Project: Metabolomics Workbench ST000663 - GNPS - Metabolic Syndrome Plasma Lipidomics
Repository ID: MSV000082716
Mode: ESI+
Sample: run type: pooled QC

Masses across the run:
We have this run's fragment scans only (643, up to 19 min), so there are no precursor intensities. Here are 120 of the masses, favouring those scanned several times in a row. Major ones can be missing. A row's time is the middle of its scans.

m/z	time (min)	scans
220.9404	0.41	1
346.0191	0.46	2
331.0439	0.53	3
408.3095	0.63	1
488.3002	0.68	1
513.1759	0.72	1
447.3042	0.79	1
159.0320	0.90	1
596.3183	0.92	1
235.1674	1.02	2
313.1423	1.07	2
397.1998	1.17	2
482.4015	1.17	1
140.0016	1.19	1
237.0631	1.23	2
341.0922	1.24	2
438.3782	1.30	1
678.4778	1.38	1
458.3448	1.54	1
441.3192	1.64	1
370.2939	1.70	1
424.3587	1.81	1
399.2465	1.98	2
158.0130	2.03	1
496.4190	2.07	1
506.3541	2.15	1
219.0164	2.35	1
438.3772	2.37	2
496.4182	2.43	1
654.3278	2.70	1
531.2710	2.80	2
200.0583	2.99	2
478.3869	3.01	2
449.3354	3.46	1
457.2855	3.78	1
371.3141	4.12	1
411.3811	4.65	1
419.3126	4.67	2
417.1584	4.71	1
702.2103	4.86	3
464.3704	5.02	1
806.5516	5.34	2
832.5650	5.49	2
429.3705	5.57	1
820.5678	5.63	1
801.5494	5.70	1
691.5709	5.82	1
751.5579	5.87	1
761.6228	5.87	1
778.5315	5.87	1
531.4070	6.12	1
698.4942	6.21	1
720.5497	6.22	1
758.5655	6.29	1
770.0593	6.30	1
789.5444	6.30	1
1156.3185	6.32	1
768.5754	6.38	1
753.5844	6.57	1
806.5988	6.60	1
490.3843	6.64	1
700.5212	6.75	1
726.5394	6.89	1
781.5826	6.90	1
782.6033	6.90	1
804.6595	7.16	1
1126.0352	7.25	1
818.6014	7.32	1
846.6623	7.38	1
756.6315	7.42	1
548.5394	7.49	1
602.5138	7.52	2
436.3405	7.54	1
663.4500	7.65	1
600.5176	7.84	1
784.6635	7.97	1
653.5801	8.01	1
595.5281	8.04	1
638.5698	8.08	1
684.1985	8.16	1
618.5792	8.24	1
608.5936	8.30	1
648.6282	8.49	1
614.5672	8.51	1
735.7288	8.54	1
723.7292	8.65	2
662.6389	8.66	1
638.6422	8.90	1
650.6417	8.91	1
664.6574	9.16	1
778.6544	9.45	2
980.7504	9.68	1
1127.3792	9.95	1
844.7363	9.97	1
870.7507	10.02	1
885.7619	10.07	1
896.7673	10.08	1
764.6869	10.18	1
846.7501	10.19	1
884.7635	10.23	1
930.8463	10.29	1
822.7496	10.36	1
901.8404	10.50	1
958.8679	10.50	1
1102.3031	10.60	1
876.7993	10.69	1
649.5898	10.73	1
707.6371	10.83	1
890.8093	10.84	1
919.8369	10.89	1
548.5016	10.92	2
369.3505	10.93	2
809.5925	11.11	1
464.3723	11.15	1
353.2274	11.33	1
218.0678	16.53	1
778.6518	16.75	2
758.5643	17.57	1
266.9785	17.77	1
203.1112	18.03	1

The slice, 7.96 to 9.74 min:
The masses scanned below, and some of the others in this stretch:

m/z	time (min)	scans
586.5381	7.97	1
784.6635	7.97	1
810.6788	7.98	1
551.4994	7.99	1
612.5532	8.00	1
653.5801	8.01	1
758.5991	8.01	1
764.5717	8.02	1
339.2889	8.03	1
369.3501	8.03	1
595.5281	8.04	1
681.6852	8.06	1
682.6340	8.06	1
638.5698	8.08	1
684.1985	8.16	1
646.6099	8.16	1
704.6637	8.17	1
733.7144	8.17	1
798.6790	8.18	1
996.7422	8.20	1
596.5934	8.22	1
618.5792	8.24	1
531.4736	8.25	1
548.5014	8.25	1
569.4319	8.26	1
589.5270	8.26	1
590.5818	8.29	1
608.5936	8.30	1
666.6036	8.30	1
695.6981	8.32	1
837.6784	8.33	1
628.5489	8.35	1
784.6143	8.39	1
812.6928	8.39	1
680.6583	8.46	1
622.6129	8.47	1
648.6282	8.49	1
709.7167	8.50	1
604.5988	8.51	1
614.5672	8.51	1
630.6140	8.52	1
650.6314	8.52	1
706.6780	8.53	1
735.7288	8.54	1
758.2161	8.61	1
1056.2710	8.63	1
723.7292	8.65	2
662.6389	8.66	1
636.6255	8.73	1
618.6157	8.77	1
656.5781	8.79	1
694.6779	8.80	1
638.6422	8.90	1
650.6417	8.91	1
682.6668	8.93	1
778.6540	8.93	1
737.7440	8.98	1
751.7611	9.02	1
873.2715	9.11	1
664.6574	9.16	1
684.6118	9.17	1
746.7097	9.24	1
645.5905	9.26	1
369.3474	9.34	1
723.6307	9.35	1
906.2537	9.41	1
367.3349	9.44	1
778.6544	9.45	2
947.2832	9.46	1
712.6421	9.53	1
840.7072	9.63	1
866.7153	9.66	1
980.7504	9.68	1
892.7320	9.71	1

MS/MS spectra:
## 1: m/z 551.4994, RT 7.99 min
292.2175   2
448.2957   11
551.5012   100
Ion formula probably C35H67O4+. This scan alone may not settle the call.

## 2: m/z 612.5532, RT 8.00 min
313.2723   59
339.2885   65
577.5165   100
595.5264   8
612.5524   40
diacylglycerol; DG 16:0_18:1; C37H70O5; [M+NH4]+. Double-bond positions are not determined.
Annotated peaks:
313.2723 C19H37O3+
339.2885 C21H39O3+
577.5165 C37H69O4+
595.5264 C37H71O5+
612.5524 C37H74NO5+ precursor

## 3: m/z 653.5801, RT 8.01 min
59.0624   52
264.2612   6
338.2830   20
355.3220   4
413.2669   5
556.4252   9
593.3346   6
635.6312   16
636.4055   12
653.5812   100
Composition C39H77N2O5+; not identified further. This ion alone may not settle the call.

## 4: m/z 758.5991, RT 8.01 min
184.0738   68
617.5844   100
Ion formula probably C43H85NO7P+. Likely class: Glycerophospholipids.
Annotated peaks:
184.0738 C5H15NO4P+
617.5844 C41H77O3+

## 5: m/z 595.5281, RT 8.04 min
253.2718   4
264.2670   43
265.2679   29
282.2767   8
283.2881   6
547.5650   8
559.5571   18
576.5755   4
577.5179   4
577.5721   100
Comes out with scan 2, and together they fit one molecule, C37H70O5, as [M+NH4]+ there and [M+H]+ here. The ion is then C37H71O5+.

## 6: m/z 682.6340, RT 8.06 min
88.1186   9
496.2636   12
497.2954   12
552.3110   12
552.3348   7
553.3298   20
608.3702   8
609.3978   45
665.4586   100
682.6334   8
Ion formula probably C42H84NO5+. Some main peaks are unassigned, so the spectrum may be mixed.

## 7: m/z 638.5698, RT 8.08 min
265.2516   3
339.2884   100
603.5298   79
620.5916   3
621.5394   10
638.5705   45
[M+NH4]+ of DG 18:1_18:1, C39H72O5 (rule-based lipid annotation).
Annotated peaks:
339.2884 C21H39O3+
603.5298 C39H71O4+
638.5705 C39H76NO5+ precursor

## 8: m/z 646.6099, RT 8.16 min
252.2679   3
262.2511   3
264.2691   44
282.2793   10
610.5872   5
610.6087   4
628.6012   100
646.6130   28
Cer 18:1;O2/24:2, C42H79NO3, [M+H]+; ceramide by its class-specific fragments. Double-bond positions are not determined.
Annotated peaks:
264.2691 C18H34N+
282.2793 C18H36NO+
610.5872 C42H76NO+
628.6012 C42H78NO2+
646.6130 C42H80NO3+ precursor

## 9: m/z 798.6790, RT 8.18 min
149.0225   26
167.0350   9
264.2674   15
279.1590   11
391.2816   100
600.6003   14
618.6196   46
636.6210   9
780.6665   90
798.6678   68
Ion C47H92NO8+, likely [M+H]+ of C47H91NO8; structure open.
Annotated peaks:
149.0225 C8H5O3+
264.2674 C18H34N+
279.1590 C16H23O4+
391.2816 C24H39O4+
618.6196 C41H80NO2+
780.6665 C47H90NO7+

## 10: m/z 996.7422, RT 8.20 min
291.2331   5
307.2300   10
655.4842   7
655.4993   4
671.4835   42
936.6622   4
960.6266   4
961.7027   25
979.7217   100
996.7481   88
Ion formula probably C60H102NO10+.
Annotated peaks:
291.2331 C19H31O2+
671.4835 C41H67O7+
979.7217 C60H99O10+
996.7481 C60H102NO10+ precursor

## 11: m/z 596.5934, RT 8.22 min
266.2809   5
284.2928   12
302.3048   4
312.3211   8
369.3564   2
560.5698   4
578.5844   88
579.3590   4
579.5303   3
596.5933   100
Ion formula probably C38H78NO3+. This ion alone may not settle the call.
Annotated peaks:
284.2928 C18H38NO+
302.3048 C18H40NO2+
578.5844 C38H76NO2+
596.5933 C38H78NO3+ precursor

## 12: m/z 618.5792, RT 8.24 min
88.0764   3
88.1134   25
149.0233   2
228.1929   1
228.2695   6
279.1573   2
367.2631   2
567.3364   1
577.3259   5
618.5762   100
Ion formula probably C38H77NNaO3+. This ion alone may not settle the call.

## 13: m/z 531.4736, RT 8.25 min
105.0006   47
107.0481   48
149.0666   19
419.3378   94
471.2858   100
Ion formula probably C35H63O3+. This scan alone may not settle the call.

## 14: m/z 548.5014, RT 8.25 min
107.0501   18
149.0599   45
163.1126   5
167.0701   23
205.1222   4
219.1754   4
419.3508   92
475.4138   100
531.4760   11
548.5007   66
Composition C35H66NO3+; not identified further. Likely class: Fatty Acyls.
Annotated peaks:
149.0599 C9H9O2+
167.0701 C9H11O3+
205.1222 C13H17O2+
419.3508 C27H47O3+
475.4138 C31H55O3+
531.4760 C35H63O3+
548.5007 C35H66NO3+ precursor

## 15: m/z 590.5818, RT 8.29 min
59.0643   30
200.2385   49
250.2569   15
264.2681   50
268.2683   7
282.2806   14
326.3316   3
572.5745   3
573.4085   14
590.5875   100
Composition C39H76NO2+; not identified further. This scan alone may not settle the call.

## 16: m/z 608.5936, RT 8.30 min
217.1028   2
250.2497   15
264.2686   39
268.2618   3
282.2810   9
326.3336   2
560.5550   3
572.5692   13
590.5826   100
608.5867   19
The fragments point to ceramide: Cer 18:1;O2/21:0, C39H77NO3, [M+H]+. Double-bond positions are not determined.
Annotated peaks:
264.2686 C18H34N+
590.5826 C39H76NO2+

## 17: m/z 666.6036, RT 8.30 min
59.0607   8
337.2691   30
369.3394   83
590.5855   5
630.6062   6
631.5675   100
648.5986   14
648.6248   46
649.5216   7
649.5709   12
Ion formula probably C41H80NO5+. This scan alone may not settle the call.

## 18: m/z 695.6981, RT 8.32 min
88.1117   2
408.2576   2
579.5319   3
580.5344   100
Reads as inorganic or metal-containing ion.

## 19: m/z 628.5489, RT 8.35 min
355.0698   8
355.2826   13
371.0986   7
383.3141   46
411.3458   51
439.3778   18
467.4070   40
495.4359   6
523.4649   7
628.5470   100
Level 3: TG 34:0 | C37H70O6 | [M+NH4]+. Sum composition; the individual chains are not resolved.
Annotated peaks:
355.2826 C21H39O4+
383.3141 C23H43O4+
411.3458 C25H47O4+
439.3778 C27H51O4+
467.4070 C29H55O4+
628.5470 C37H74NO6+ precursor

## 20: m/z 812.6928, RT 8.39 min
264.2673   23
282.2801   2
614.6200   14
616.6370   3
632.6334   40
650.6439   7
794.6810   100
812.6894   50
Tentative: HexCer 18:1;O2/24:0 (C48H93NO8, [M+H]+). Double-bond positions are not determined. Class: hexosylceramide.
Annotated peaks:
264.2673 C18H34N+
282.2801 C18H36NO+
616.6370 C42H82NO+
632.6334 C42H82NO2+
794.6810 C48H92NO7+
812.6894 C48H94NO8+ precursor

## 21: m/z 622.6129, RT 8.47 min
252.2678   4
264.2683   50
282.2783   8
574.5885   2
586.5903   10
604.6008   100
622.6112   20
Fragments are those of a ceramide. Mass fits Cer 18:1;O2/22:0, C40H79NO3, as [M+H]+.
Annotated peaks:
252.2678 C17H34N+
264.2683 C18H34N+
282.2783 C18H36NO+
586.5903 C40H76NO+
604.6008 C40H78NO2+
622.6112 C40H80NO3+ precursor

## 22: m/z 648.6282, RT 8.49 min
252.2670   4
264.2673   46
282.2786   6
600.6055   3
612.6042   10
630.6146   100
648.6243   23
ceramide; Cer 18:1;O2/24:1; C42H81NO3; [M+H]+. Double-bond positions are not determined.
Annotated peaks:
252.2670 C17H34N+
264.2673 C18H34N+
282.2786 C18H36NO+
612.6042 C42H78NO+
630.6146 C42H80NO2+
648.6243 C42H82NO3+ precursor

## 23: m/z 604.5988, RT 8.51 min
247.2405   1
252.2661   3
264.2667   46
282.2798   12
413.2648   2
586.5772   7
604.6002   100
Appears at about the same time as scan 21, and the two masses fit one molecule, C40H79NO3, as [M+H]+ there and [M+H-H2O]+ here. The ion is then C40H78NO2+.
Annotated peaks:
264.2667 C18H34N+
282.2798 C18H36NO+
604.6002 C40H78NO2+ precursor

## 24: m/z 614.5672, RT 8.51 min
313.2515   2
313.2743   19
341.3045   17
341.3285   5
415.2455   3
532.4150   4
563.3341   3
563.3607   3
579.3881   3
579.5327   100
Ion formula probably C37H76NO5+.
Annotated peaks:
313.2743 C19H37O3+
341.3045 C21H41O3+
579.5327 C37H71O4+

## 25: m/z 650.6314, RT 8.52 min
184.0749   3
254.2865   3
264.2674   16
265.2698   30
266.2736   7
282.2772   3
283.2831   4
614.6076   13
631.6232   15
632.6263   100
Ion formula probably C42H82NO3+. The selected precursor is its M+2 isotope peak.

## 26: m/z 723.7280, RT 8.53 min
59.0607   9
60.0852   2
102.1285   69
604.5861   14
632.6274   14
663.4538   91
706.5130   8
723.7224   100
Small ions: 102.1285 C6H16N+, 59.0607 C2H7N2+.

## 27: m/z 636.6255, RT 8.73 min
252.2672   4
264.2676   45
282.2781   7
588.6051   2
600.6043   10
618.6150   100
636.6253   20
Lipid: Cer 18:1;O2/23:0 (C41H81NO3, [M+H]+). Double-bond positions are not determined.
Annotated peaks:
252.2672 C17H34N+
264.2676 C18H34N+
282.2781 C18H36NO+
600.6043 C41H78NO+
618.6150 C41H80NO2+
636.6253 C41H82NO3+ precursor

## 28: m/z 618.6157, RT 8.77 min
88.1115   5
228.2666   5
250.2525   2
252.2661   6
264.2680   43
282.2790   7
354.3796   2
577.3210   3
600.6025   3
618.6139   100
Elutes with scan 27, and the two masses fit one molecule, C41H81NO3, as [M+H]+ there and [M+H-H2O]+ here. The ion is then C41H80NO2+.
Annotated peaks:
88.1115 C5H14N+
228.2666 C15H34N+
250.2525 C17H32N+
264.2680 C18H34N+
282.2790 C18H36NO+
600.6025 C41H78NO+
618.6139 C41H80NO2+ precursor

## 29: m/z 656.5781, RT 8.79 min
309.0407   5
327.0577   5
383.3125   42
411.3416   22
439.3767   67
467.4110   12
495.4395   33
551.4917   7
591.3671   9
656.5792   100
triacylglycerol; TG 36:0; C39H74O6; [M+NH4]+.
Annotated peaks:
383.3125 C23H43O4+
439.3767 C27H51O4+
467.4110 C29H55O4+
495.4395 C31H59O4+
656.5792 C39H78NO6+ precursor

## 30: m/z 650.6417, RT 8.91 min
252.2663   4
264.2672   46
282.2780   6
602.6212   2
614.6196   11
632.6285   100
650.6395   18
Fragments are those of a ceramide. Mass fits Cer 18:1;O2/24:0, C42H83NO3, as [M+H]+. Double-bond positions are not determined.
Annotated peaks:
264.2672 C18H34N+
282.2780 C18H36NO+
614.6196 C42H80NO+
632.6285 C42H82NO2+
650.6395 C42H84NO3+ precursor

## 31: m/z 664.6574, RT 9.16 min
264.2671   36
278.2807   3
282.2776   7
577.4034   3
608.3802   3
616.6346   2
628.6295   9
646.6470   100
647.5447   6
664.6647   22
[M+H]+ of Cer 18:1;O2/25:0, C43H85NO3 (rule-based lipid annotation).
Annotated peaks:
264.2671 C18H34N+
282.2776 C18H36NO+
646.6470 C43H84NO2+
664.6647 C43H86NO3+ precursor

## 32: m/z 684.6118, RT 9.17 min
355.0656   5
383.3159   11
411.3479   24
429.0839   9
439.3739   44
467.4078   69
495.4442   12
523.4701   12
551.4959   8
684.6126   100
triacylglycerol; TG 38:0; C41H78O6; [M+NH4]+. Sum composition; the individual chains are not resolved.
Annotated peaks:
383.3159 C23H43O4+
411.3479 C25H47O4+
467.4078 C29H55O4+
523.4701 C33H63O4+
684.6126 C41H82NO6+ precursor

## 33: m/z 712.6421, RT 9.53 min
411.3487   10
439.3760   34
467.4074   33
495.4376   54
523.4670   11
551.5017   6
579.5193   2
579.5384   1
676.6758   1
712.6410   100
Level 3: TG 40:0 | C43H82O6 | [M+NH4]+.
Annotated peaks:
411.3487 C25H47O4+
439.3760 C27H51O4+
467.4074 C29H55O4+
495.4376 C31H59O4+
551.5017 C35H67O4+
712.6410 C43H86NO6+ precursor

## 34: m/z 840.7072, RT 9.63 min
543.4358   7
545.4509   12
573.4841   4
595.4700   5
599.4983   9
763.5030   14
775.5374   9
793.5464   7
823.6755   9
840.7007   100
triacylglycerol; TG 50:6; C53H90O6; [M+NH4]+. Sum composition; the individual chains are not resolved.
Annotated peaks:
573.4841 C37H65O4+
595.4700 C39H63O4+
599.4983 C39H67O4+
823.6755 C53H91O6+
840.7007 C53H94NO6+ precursor

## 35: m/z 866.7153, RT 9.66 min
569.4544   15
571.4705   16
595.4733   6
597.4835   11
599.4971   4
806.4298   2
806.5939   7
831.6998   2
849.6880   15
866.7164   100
Level 3: TG 52:7 | C55H92O6 | [M+NH4]+. Only the total of carbons and double bonds is known.
Annotated peaks:
569.4544 C37H61O4+
571.4705 C37H63O4+
595.4733 C39H63O4+
597.4835 C39H65O4+
866.7164 C55H96NO6+ precursor

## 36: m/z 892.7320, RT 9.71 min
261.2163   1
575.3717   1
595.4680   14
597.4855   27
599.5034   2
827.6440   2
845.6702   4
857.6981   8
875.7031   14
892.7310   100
Composition C57H98NO6+; not identified further. Likely class: Glycerolipids.
Annotated peaks:
595.4680 C39H63O4+
597.4855 C39H65O4+
599.5034 C39H67O4+
857.6981 C57H93O5+
892.7310 C57H98NO6+ precursor

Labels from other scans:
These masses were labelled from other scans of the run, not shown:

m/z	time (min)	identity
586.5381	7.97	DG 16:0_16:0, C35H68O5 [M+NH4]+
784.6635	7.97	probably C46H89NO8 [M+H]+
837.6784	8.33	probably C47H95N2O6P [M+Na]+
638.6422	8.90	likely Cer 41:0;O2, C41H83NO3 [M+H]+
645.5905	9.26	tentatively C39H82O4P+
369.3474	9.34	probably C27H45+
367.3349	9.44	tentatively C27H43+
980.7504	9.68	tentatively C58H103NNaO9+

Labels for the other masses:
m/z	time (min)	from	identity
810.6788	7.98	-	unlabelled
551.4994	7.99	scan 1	tentatively C35H67O4+
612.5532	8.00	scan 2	DG 16:0_18:1, C37H70O5 [M+NH4]+
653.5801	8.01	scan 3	probably C39H77N2O5+
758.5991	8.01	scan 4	tentatively C43H85NO7P+
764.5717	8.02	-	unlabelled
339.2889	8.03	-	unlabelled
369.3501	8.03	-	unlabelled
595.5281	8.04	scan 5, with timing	probably [M+H]+ of the molecule that gives 612.5532 (DG 16:0_18:1)
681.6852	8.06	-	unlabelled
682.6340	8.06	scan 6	tentatively C42H84NO5+ (the spectrum may be mixed)
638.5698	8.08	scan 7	DG 18:1_18:1, C39H72O5 [M+NH4]+
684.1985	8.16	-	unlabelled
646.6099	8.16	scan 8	Cer 18:1;O2/24:2, C42H79NO3 [M+H]+
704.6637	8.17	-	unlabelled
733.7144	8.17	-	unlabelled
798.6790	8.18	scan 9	probably C47H91NO8 [M+H]+
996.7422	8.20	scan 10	tentatively C60H102NO10+
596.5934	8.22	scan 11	tentatively C38H78NO3+
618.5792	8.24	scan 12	tentatively C38H77NNaO3+
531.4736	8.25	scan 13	tentatively C35H63O3+
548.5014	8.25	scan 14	C35H66NO3+
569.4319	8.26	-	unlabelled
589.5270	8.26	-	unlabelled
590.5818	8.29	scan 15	probably C39H76NO2+
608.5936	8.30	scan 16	Cer 18:1;O2/21:0, C39H77NO3 [M+H]+
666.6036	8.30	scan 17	tentatively C41H80NO5+
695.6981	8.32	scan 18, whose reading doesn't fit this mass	unlabelled
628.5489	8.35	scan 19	TG 34:0, C37H70O6 [M+NH4]+
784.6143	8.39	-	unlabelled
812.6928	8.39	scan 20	tentatively HexCer 18:1;O2/24:0 or an isomer, C48H93NO8 [M+H]+
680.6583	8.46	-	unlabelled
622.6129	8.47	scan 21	Cer 18:1;O2/22:0, C40H79NO3 [M+H]+
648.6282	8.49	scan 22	Cer 18:1;O2/24:1, C42H81NO3 [M+H]+
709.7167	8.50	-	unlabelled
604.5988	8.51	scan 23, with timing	probably [M+H-H2O]+ of the molecule that gives 622.6129 (Cer 18:1;O2/22:0)
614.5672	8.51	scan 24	tentatively C37H76NO5+
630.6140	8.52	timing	probably [M+H-H2O]+ of the molecule that gives 648.6282 (Cer 18:1;O2/24:1)
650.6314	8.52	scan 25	perhaps an isotope peak of C42H82NO3+
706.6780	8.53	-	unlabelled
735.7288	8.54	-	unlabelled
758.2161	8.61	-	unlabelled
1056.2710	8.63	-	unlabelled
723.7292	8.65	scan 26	unlabelled
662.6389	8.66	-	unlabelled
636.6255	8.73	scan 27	Cer 18:1;O2/23:0, C41H81NO3 [M+H]+
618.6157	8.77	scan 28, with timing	probably [M+H-H2O]+ of the molecule that gives 636.6255 (Cer 18:1;O2/23:0)
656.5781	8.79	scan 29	TG 36:0, C39H74O6 [M+NH4]+
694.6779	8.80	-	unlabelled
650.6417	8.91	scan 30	Cer 18:1;O2/24:0, C42H83NO3 [M+H]+
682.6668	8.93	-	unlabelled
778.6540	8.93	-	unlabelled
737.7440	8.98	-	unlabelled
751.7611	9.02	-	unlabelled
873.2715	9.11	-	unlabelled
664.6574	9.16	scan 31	Cer 18:1;O2/25:0, C43H85NO3 [M+H]+
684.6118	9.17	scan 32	TG 38:0, C41H78O6 [M+NH4]+
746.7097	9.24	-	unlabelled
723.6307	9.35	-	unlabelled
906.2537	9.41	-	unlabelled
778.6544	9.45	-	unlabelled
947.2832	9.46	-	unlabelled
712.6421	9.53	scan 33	TG 40:0, C43H82O6 [M+NH4]+
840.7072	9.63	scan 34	TG 50:6, C53H90O6 [M+NH4]+
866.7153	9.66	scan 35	TG 52:7, C55H92O6 [M+NH4]+
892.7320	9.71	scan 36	C57H98NO6+

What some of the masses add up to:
- At 8.00 min, 2 masses probably come from one molecule, DG 16:0_18:1 (C37H70O5): 612.5532 [M+NH4]+ and 595.5281 [M+H]+.
- At 8.47 min, 2 masses probably come from one molecule, Cer 18:1;O2/22:0 (C40H79NO3): 622.6129 [M+H]+ and 604.5988 [M+H-H2O]+.
- At 8.49 min, 2 masses probably come from one molecule, Cer 18:1;O2/24:1 (C42H81NO3): 648.6282 [M+H]+ and 630.6140 [M+H-H2O]+.
- At 8.73 min, 2 masses probably come from one molecule, Cer 18:1;O2/23:0 (C41H81NO3): 636.6255 [M+H]+ and 618.6157 [M+H-H2O]+.